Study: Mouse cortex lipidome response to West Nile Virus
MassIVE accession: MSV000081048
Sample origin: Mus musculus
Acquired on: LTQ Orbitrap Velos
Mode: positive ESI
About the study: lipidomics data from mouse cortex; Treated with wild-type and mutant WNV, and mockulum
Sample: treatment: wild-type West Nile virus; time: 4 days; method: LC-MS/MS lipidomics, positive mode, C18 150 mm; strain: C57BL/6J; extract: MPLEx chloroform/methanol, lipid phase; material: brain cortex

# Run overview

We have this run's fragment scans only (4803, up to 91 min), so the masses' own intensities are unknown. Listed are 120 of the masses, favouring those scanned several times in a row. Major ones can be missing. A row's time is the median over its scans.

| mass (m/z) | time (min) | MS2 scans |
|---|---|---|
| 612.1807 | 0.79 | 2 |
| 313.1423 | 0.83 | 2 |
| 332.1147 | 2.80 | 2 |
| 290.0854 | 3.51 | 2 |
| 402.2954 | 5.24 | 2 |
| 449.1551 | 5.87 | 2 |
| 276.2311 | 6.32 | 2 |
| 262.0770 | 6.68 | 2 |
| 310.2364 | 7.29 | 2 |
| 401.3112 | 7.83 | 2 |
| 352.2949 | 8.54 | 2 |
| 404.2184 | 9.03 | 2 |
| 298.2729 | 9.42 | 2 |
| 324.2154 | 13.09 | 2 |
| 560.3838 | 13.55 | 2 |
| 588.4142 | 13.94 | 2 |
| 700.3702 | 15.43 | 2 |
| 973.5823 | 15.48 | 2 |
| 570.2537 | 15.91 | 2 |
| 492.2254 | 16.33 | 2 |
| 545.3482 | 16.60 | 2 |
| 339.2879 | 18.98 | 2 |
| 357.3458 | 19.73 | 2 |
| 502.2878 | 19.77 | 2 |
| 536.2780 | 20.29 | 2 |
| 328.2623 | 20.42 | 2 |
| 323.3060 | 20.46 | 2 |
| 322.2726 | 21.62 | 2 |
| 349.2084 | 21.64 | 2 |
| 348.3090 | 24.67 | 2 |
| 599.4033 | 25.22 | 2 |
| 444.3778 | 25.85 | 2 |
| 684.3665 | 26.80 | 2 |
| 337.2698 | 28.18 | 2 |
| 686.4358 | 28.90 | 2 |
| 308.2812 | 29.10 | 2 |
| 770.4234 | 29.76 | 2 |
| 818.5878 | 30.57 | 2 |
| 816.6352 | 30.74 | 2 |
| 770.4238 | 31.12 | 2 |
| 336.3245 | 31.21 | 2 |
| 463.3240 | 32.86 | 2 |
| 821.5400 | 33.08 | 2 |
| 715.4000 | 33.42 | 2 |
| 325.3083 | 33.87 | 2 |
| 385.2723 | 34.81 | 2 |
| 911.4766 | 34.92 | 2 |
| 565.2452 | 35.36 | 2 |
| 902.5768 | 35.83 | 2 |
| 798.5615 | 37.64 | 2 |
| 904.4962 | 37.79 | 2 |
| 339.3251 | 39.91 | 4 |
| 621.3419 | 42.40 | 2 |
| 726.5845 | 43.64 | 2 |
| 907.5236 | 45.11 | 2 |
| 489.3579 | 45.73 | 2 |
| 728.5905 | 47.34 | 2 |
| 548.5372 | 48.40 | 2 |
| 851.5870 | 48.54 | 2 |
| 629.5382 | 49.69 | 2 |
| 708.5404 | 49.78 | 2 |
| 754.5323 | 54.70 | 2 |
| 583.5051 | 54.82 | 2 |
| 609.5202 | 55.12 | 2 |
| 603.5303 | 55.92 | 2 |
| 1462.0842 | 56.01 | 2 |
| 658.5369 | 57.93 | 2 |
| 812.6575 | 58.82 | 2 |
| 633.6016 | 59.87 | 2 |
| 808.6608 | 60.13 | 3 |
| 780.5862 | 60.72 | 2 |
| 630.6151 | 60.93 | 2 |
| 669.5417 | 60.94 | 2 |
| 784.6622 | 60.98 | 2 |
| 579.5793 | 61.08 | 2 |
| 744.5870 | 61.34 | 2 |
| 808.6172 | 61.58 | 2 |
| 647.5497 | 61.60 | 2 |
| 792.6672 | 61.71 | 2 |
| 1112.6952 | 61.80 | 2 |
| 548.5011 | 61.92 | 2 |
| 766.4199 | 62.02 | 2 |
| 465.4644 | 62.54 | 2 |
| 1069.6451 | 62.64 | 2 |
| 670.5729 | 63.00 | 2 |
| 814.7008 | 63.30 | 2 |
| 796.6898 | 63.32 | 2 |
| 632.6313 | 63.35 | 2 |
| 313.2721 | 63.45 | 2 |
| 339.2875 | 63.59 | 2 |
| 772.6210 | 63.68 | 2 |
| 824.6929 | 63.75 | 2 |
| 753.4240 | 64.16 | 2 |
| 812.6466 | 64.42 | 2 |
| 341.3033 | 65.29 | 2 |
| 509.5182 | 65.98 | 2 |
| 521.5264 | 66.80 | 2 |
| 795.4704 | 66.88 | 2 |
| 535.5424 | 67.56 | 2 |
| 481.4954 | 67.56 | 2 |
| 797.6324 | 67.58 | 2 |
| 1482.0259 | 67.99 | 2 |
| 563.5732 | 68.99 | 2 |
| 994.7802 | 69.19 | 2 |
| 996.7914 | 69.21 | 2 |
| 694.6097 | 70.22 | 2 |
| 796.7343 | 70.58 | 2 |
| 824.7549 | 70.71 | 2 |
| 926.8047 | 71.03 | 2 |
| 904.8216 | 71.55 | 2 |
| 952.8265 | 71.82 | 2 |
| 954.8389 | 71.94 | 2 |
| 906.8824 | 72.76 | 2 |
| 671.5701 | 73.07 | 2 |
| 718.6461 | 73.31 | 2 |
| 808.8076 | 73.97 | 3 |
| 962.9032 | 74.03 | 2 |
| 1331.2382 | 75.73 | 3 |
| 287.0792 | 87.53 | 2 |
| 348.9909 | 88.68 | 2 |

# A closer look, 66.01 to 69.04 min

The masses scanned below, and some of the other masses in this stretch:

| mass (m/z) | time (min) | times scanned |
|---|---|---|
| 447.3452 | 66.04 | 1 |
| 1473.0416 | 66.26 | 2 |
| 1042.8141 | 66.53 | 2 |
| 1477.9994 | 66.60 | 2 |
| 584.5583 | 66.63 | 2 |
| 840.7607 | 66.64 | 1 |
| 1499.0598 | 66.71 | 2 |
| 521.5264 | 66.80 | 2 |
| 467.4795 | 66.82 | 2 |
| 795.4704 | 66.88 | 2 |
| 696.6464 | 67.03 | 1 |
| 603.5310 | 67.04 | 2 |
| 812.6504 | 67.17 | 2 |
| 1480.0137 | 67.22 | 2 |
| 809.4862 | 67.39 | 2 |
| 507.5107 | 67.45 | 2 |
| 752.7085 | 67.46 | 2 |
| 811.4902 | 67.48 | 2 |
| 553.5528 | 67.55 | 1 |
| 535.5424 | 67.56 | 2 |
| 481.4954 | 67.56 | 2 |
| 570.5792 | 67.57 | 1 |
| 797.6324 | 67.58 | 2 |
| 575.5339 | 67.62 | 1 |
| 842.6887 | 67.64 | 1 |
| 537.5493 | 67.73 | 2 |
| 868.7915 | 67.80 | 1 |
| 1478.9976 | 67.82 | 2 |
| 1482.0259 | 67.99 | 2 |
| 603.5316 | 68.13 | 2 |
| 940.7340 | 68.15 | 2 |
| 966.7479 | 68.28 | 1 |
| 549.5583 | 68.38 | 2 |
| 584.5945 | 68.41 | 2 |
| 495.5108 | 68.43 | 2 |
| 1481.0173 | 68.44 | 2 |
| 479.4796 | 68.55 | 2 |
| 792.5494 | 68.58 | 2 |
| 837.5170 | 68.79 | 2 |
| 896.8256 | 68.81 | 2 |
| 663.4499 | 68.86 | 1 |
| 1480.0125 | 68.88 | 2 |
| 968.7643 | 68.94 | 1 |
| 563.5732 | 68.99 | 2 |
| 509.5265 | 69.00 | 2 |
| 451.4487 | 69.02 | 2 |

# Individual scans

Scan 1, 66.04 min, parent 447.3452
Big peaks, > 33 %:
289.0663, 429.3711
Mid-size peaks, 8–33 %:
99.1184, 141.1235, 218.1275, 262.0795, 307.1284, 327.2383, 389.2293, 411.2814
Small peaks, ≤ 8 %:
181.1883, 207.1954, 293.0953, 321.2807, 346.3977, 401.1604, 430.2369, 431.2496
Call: Ion formula probably C28H47O4+. This scan alone may not settle the call. Some main peaks are unassigned, so the spectrum may be mixed.

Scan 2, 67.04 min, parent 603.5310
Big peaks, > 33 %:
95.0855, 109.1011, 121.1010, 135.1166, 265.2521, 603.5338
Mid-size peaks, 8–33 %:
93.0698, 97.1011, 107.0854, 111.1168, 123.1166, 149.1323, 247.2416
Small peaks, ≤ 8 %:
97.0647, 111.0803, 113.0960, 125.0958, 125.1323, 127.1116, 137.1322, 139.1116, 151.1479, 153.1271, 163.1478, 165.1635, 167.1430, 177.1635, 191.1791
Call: Ion C39H71O4+, likely [M+H-H2O]+ of C39H72O5; structure open. Likely class: Glycerolipids.
Annotated peaks:
  93.0698 = C7H9+
  95.0855 = C7H11+
  97.0647 = C6H9O+
  97.1011 = C7H13+
  107.0854 = C8H11+
  109.1011 = C8H13+
  111.0803 = C7H11O+
  111.1168 = C8H15+
  121.1010 = C9H13+
  123.1166 = C9H15+
  125.1323 = C9H17+
  135.1166 = C10H15+
  137.1322 = C10H17+
  139.1116 = C9H15O+
  149.1323 = C11H17+
  151.1479 = C11H19+
  153.1271 = C10H17O+
  163.1478 = C12H19+
  165.1635 = C12H21+
  167.1430 = C11H19O+
  177.1635 = C13H21+
  247.2416 = C18H31+
  265.2521 = C18H33O+
  603.5338 = C39H71O4+ (precursor)

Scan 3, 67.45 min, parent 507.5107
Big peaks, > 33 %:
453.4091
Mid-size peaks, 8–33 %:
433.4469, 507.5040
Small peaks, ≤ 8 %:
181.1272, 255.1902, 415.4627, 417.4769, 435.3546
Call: Ion formula probably C34H67O2+. This scan alone may not settle the call. Some main peaks are unassigned, so the spectrum may be mixed.

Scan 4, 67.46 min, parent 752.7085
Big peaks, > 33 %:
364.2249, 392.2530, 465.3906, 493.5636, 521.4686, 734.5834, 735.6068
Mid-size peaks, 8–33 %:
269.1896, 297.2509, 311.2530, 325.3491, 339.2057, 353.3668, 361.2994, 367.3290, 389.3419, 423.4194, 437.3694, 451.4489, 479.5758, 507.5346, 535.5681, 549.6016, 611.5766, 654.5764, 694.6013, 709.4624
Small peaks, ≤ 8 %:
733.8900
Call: Ion formula probably C47H94NO5+.

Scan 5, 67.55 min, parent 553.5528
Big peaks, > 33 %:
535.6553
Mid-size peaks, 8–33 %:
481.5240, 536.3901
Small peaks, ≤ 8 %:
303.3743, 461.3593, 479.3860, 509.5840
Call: Likely inorganic or metal-containing ion.

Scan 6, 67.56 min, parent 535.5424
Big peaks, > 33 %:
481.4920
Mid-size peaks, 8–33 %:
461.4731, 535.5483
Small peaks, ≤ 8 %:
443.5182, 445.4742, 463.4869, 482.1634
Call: Ion formula probably C36H71O2+. This ion alone may not settle the call. Some main peaks are unassigned, so the spectrum may be mixed.

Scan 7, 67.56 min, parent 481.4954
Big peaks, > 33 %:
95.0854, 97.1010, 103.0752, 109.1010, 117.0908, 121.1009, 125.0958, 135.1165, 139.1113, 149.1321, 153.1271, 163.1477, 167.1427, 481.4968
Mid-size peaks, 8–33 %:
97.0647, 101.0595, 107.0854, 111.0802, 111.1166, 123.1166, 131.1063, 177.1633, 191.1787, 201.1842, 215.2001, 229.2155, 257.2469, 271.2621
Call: [M+H]+ of C32H64O2; a weak lead is Methyl hentriacontanoate, CCCCCCCCCCCCCCCCCCCCCCCCCCCCCCC(=O)OC or something close to it.
Structure candidates for C32H64O2 [M+H]+, most likely first:
  Methyl hentriacontanoate, CCCCCCCCCCCCCCCCCCCCCCCCCCCCCCC(=O)OC, p=21%
  ethyl triacontanoate, CCCCCCCCCCCCCCCCCCCCCCCCCCCCCC(=O)OCC, p=5%
  hexyl hexacosanoate, CCCCCCCCCCCCCCCCCCCCCCCCCC(=O)OCCCCCC, p=4%
  none of these, p=70%
Annotated peaks:
  95.0854 = C7H11+
  97.0647 = C6H9O+
  97.1010 = C7H13+
  101.0595 = C5H9O2+
  103.0752 = C5H11O2+
  107.0854 = C8H11+
  109.1010 = C8H13+
  111.0802 = C7H11O+
  111.1166 = C8H15+
  117.0908 = C6H13O2+
  121.1009 = C9H13+
  123.1166 = C9H15+
  125.0958 = C8H13O+
  131.1063 = C7H15O2+
  135.1165 = C10H15+
  139.1113 = C9H15O+
  149.1321 = C11H17+
  153.1271 = C10H17O+
  163.1477 = C12H19+
  167.1427 = C11H19O+
  177.1633 = C13H21+
  191.1787 = C14H23+
  201.1842 = C12H25O2+
  215.2001 = C13H27O2+
  229.2155 = C14H29O2+
  257.2469 = C16H33O2+
  271.2621 = C17H35O2+
  481.4968 = C32H65O2+ (precursor)

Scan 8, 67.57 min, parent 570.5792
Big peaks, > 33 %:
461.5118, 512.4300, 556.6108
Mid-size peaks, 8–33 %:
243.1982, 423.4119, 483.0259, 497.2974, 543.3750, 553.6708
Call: Ion formula probably C36H76NO3+. This scan alone may not settle the call.

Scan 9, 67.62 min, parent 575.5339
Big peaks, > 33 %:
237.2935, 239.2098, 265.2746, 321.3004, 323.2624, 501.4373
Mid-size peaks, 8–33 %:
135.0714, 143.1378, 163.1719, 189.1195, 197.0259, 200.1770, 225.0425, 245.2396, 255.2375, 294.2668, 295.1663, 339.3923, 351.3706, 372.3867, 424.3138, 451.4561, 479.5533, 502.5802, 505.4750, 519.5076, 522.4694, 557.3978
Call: Ion formula probably C36H72NaO3+. This ion alone may not settle the call.

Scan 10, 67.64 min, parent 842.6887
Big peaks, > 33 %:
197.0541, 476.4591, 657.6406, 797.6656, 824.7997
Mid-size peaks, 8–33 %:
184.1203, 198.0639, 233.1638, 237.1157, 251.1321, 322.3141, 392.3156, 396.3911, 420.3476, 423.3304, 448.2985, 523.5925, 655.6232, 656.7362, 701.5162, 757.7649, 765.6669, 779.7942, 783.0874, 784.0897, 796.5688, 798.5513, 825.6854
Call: Ion formula probably C49H95NO7P+. The selected precursor is its M+2 isotope peak.

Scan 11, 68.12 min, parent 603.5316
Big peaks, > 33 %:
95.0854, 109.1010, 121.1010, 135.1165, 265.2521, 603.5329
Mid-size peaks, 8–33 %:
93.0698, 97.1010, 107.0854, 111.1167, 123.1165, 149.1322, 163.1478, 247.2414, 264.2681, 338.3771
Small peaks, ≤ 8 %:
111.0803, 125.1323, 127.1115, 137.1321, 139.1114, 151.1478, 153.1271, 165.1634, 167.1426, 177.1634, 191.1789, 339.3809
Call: Ion C39H71O4+, likely [M+H-H2O]+ of C39H72O5; structure open. Likely class: Glycerolipids.
Annotated peaks:
  93.0698 = C7H9+
  95.0854 = C7H11+
  97.1010 = C7H13+
  107.0854 = C8H11+
  109.1010 = C8H13+
  111.0803 = C7H11O+
  111.1167 = C8H15+
  121.1010 = C9H13+
  123.1165 = C9H15+
  125.1323 = C9H17+
  127.1115 = C8H15O+
  135.1165 = C10H15+
  137.1321 = C10H17+
  139.1114 = C9H15O+
  149.1322 = C11H17+
  151.1478 = C11H19+
  153.1271 = C10H17O+
  163.1478 = C12H19+
  165.1634 = C12H21+
  167.1426 = C11H19O+
  177.1634 = C13H21+
  191.1789 = C14H23+
  247.2414 = C18H31+
  265.2521 = C18H33O+
  603.5329 = C39H71O4+ (precursor)

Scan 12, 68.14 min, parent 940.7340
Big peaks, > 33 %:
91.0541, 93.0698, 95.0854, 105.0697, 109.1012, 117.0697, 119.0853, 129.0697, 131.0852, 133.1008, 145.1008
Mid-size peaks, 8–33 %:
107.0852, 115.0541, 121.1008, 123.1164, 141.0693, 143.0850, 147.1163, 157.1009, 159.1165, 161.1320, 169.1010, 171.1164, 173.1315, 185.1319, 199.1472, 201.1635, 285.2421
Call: Ion C61H98NO6+, likely [M+NH4]+ of C61H94O6; structure open.
Annotated peaks:
  91.0541 = C7H7+
  93.0698 = C7H9+
  95.0854 = C7H11+
  105.0697 = C8H9+
  107.0852 = C8H11+
  109.1012 = C8H13+
  115.0541 = C9H7+
  117.0697 = C9H9+
  119.0853 = C9H11+
  121.1008 = C9H13+
  123.1164 = C9H15+
  129.0697 = C10H9+
  131.0852 = C10H11+
  133.1008 = C10H13+
  141.0693 = C11H9+
  143.0850 = C11H11+
  145.1008 = C11H13+
  147.1163 = C11H15+
  157.1009 = C12H13+
  159.1165 = C12H15+
  161.1320 = C12H17+
  169.1010 = C13H13+
  171.1164 = C13H15+
  173.1315 = C13H17+
  185.1319 = C14H17+
  199.1472 = C15H19+
  201.1635 = C15H21+
  285.2421 = C17H33O3+

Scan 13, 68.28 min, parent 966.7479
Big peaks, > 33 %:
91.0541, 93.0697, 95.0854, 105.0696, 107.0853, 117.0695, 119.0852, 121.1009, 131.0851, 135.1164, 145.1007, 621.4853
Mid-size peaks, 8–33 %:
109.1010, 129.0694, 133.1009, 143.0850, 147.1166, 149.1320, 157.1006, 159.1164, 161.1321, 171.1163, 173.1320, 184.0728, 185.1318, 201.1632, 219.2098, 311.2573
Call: triacylglycerol; TG 60:13; C63H96O6; [M+NH4]+. Sum composition; the individual chains are not resolved.
Annotated peaks:
  91.0541 = C7H7+
  93.0697 = C7H9+
  95.0854 = C7H11+
  105.0696 = C8H9+
  107.0853 = C8H11+
  109.1010 = C8H13+
  117.0695 = C9H9+
  119.0852 = C9H11+
  121.1009 = C9H13+
  129.0694 = C10H9+
  131.0851 = C10H11+
  133.1009 = C10H13+
  135.1164 = C10H15+
  143.0850 = C11H11+
  145.1007 = C11H13+
  147.1166 = C11H15+
  149.1320 = C11H17+
  157.1006 = C12H13+
  159.1164 = C12H15+
  161.1321 = C12H17+
  171.1163 = C13H15+
  173.1320 = C13H17+
  185.1318 = C14H17+
  201.1632 = C15H21+
  219.2098 = C16H27+
  311.2573 = C19H35O3+
  621.4853 = C41H65O4+

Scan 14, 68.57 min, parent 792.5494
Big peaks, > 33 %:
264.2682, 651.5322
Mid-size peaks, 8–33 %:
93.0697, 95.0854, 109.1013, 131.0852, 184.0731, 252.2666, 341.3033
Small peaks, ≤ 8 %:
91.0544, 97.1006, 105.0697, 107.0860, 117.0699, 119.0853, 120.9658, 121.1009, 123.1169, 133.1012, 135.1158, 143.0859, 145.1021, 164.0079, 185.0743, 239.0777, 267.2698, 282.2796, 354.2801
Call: Ion formula C45H79NO8P+; adduct and structure open.
Annotated peaks:
  91.0544 = C7H7+
  93.0697 = C7H9+
  95.0854 = C7H11+
  105.0697 = C8H9+
  107.0860 = C8H11+
  109.1013 = C8H13+
  117.0699 = C9H9+
  119.0853 = C9H11+
  121.1009 = C9H13+
  123.1169 = C9H15+
  131.0852 = C10H11+
  133.1012 = C10H13+
  184.0731 = C5H15NO4P+
  264.2682 = C18H34N+
  282.2796 = C18H36NO+
  341.3033 = C21H41O3+
  651.5322 = C43H71O4+

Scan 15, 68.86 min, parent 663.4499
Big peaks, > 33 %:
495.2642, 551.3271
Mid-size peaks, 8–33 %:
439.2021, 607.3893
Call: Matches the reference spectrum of Tris(2,4-di-tert-butylphenyl)phosphate. Formula C42H63O4P, ion [M+H]+, structure CC(C)(C)c1ccc(OP(=O)(Oc2ccc(C(C)(C)C)cc2C(C)(C)C)Oc2ccc(C(C)(C)C)cc2C(C)(C)C)c(C(C)(C)C)c1. Isomers are not excluded.
Annotated peaks:
  439.2021 = C26H32O4P+
  495.2642 = C30H40O4P+
  551.3271 = C34H48O4P+
  607.3893 = C38H56O4P+

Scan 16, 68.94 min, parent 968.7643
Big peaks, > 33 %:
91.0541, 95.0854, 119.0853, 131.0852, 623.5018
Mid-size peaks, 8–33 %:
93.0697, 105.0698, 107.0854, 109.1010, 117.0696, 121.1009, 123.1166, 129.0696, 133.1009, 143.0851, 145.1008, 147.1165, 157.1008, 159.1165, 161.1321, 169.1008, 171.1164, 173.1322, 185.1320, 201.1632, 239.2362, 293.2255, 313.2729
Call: triacylglycerol; TG 60:12; C63H98O6; [M+NH4]+. Sum composition; the individual chains are not resolved.
Annotated peaks:
  91.0541 = C7H7+
  93.0697 = C7H9+
  95.0854 = C7H11+
  105.0698 = C8H9+
  107.0854 = C8H11+
  109.1010 = C8H13+
  117.0696 = C9H9+
  119.0853 = C9H11+
  121.1009 = C9H13+
  123.1166 = C9H15+
  129.0696 = C10H9+
  131.0852 = C10H11+
  133.1009 = C10H13+
  143.0851 = C11H11+
  145.1008 = C11H13+
  147.1165 = C11H15+
  157.1008 = C12H13+
  159.1165 = C12H15+
  161.1321 = C12H17+
  169.1008 = C13H13+
  171.1164 = C13H15+
  173.1322 = C13H17+
  185.1320 = C14H17+
  201.1632 = C15H21+
  239.2362 = C16H31O+
  293.2255 = C22H29+
  313.2729 = C19H37O3+
  623.5018 = C41H67O4+

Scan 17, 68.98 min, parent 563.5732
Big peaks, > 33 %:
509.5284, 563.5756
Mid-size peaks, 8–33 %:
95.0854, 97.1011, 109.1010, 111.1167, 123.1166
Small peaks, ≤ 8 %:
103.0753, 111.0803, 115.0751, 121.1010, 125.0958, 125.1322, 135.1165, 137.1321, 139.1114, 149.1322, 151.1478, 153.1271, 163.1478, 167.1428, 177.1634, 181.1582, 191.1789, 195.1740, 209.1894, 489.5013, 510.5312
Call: Ion formula probably C38H75O2+. This ion alone may not settle the call.
Annotated peaks:
  95.0854 = C7H11+
  97.1011 = C7H13+
  103.0753 = C5H11O2+
  109.1010 = C8H13+
  111.0803 = C7H11O+
  111.1167 = C8H15+
  115.0751 = C6H11O2+
  121.1010 = C9H13+
  123.1166 = C9H15+
  125.0958 = C8H13O+
  125.1322 = C9H17+
  135.1165 = C10H15+
  137.1321 = C10H17+
  139.1114 = C9H15O+
  149.1322 = C11H17+
  151.1478 = C11H19+
  153.1271 = C10H17O+
  163.1478 = C12H19+
  167.1428 = C11H19O+
  177.1634 = C13H21+
  181.1582 = C12H21O+
  191.1789 = C14H23+
  195.1740 = C13H23O+
  209.1894 = C14H25O+
  489.5013 = C34H65O+
  509.5284 = C34H69O2+
  563.5756 = C38H75O2+ (precursor)

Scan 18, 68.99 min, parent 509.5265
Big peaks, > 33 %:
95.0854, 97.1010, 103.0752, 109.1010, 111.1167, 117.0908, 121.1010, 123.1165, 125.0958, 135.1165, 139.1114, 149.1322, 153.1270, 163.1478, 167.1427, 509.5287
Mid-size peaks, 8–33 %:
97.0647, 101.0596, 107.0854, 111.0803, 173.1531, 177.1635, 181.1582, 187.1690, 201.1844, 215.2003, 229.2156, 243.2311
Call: [M+H]+ of C34H68O2; a weak lead is Methyl Tritriacontanoate, CCCCCCCCCCCCCCCCCCCCCCCCCCCCCCCCC(=O)OC or something close to it.
Structure candidates for C34H68O2 [M+H]+, most likely first:
  Methyl Tritriacontanoate, CCCCCCCCCCCCCCCCCCCCCCCCCCCCCCCCC(=O)OC, p=14%
  decyl tetracosanoate, CCCCCCCCCCCCCCCCCCCCCCCC(=O)OCCCCCCCCCC, p=8%
  octyl hexacosanoate, CCCCCCCCCCCCCCCCCCCCCCCCCC(=O)OCCCCCCCC, p=6%
  none of these, p=72%
Annotated peaks:
  95.0854 = C7H11+
  97.0647 = C6H9O+
  97.1010 = C7H13+
  101.0596 = C5H9O2+
  103.0752 = C5H11O2+
  107.0854 = C8H11+
  109.1010 = C8H13+
  111.0803 = C7H11O+
  111.1167 = C8H15+
  117.0908 = C6H13O2+
  121.1010 = C9H13+
  123.1165 = C9H15+
  125.0958 = C8H13O+
  135.1165 = C10H15+
  139.1114 = C9H15O+
  149.1322 = C11H17+
  153.1270 = C10H17O+
  163.1478 = C12H19+
  167.1427 = C11H19O+
  173.1531 = C10H21O2+
  177.1635 = C13H21+
  181.1582 = C12H21O+
  187.1690 = C11H23O2+
  201.1844 = C12H25O2+
  215.2003 = C13H27O2+
  229.2156 = C14H29O2+
  243.2311 = C15H31O2+
  509.5287 = C34H69O2+ (precursor)

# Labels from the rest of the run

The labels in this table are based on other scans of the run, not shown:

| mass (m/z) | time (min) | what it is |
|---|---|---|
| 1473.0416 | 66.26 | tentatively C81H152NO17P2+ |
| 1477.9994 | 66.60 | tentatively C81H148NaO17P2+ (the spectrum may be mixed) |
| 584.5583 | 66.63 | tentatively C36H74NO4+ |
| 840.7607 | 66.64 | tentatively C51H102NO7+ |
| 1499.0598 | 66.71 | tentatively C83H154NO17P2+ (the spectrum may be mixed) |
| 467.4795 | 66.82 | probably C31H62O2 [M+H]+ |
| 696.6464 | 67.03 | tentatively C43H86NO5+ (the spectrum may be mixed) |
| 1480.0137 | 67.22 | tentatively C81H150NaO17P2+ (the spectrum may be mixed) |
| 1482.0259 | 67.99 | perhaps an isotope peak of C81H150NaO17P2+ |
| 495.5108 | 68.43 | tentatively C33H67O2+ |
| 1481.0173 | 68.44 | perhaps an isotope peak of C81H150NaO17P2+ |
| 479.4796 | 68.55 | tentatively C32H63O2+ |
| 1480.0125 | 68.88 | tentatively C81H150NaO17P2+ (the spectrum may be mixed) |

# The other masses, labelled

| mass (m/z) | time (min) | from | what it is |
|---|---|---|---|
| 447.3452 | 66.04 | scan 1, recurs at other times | tentatively C28H47O4+ (the spectrum may be mixed) (perhaps background, or a peak's tail) |
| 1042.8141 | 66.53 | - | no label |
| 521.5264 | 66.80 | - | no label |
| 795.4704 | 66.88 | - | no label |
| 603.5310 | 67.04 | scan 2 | probably C39H72O5 [M+H-H2O]+ |
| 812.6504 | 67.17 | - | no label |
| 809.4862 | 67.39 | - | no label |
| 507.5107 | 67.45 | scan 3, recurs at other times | tentatively C34H67O2+ (the spectrum may be mixed) (perhaps background, or a peak's tail) |
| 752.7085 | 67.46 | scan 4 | tentatively C47H94NO5+ |
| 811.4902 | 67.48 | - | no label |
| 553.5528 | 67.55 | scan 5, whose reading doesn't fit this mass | no label |
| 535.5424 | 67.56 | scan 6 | tentatively C36H71O2+ (the spectrum may be mixed) |
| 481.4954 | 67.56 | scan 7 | tentatively Methyl hentriacontanoate or an isomer, C32H64O2 [M+H]+ |
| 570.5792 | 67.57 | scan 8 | tentatively C36H76NO3+ |
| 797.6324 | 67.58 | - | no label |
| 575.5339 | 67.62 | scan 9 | tentatively C36H72NaO3+ |
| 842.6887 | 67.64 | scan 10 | perhaps an isotope peak of C49H95NO7P+ |
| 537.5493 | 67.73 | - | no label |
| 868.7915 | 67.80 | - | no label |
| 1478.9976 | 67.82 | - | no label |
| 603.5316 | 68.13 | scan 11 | probably C39H72O5 [M+H-H2O]+ |
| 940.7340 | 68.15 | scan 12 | probably C61H94O6 [M+NH4]+ |
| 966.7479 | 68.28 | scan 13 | TG 60:13, C63H96O6 [M+NH4]+ |
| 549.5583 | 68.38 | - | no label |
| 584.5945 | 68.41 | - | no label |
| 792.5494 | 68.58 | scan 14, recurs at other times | C45H79NO8P+ (perhaps background, or a peak's tail) |
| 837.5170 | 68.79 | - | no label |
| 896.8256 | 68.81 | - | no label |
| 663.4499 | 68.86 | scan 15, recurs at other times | putatively Tris(2,4-di-tert-butylphenyl)phosphate, C42H63O4P [M+H]+, usually a lab contaminant (perhaps background, or a peak's tail) |
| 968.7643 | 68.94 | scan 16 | TG 60:12, C63H98O6 [M+NH4]+ |
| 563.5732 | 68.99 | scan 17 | tentatively C38H75O2+ |
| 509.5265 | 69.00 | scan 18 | tentatively Methyl Tritriacontanoate or an isomer, C34H68O2 [M+H]+ |
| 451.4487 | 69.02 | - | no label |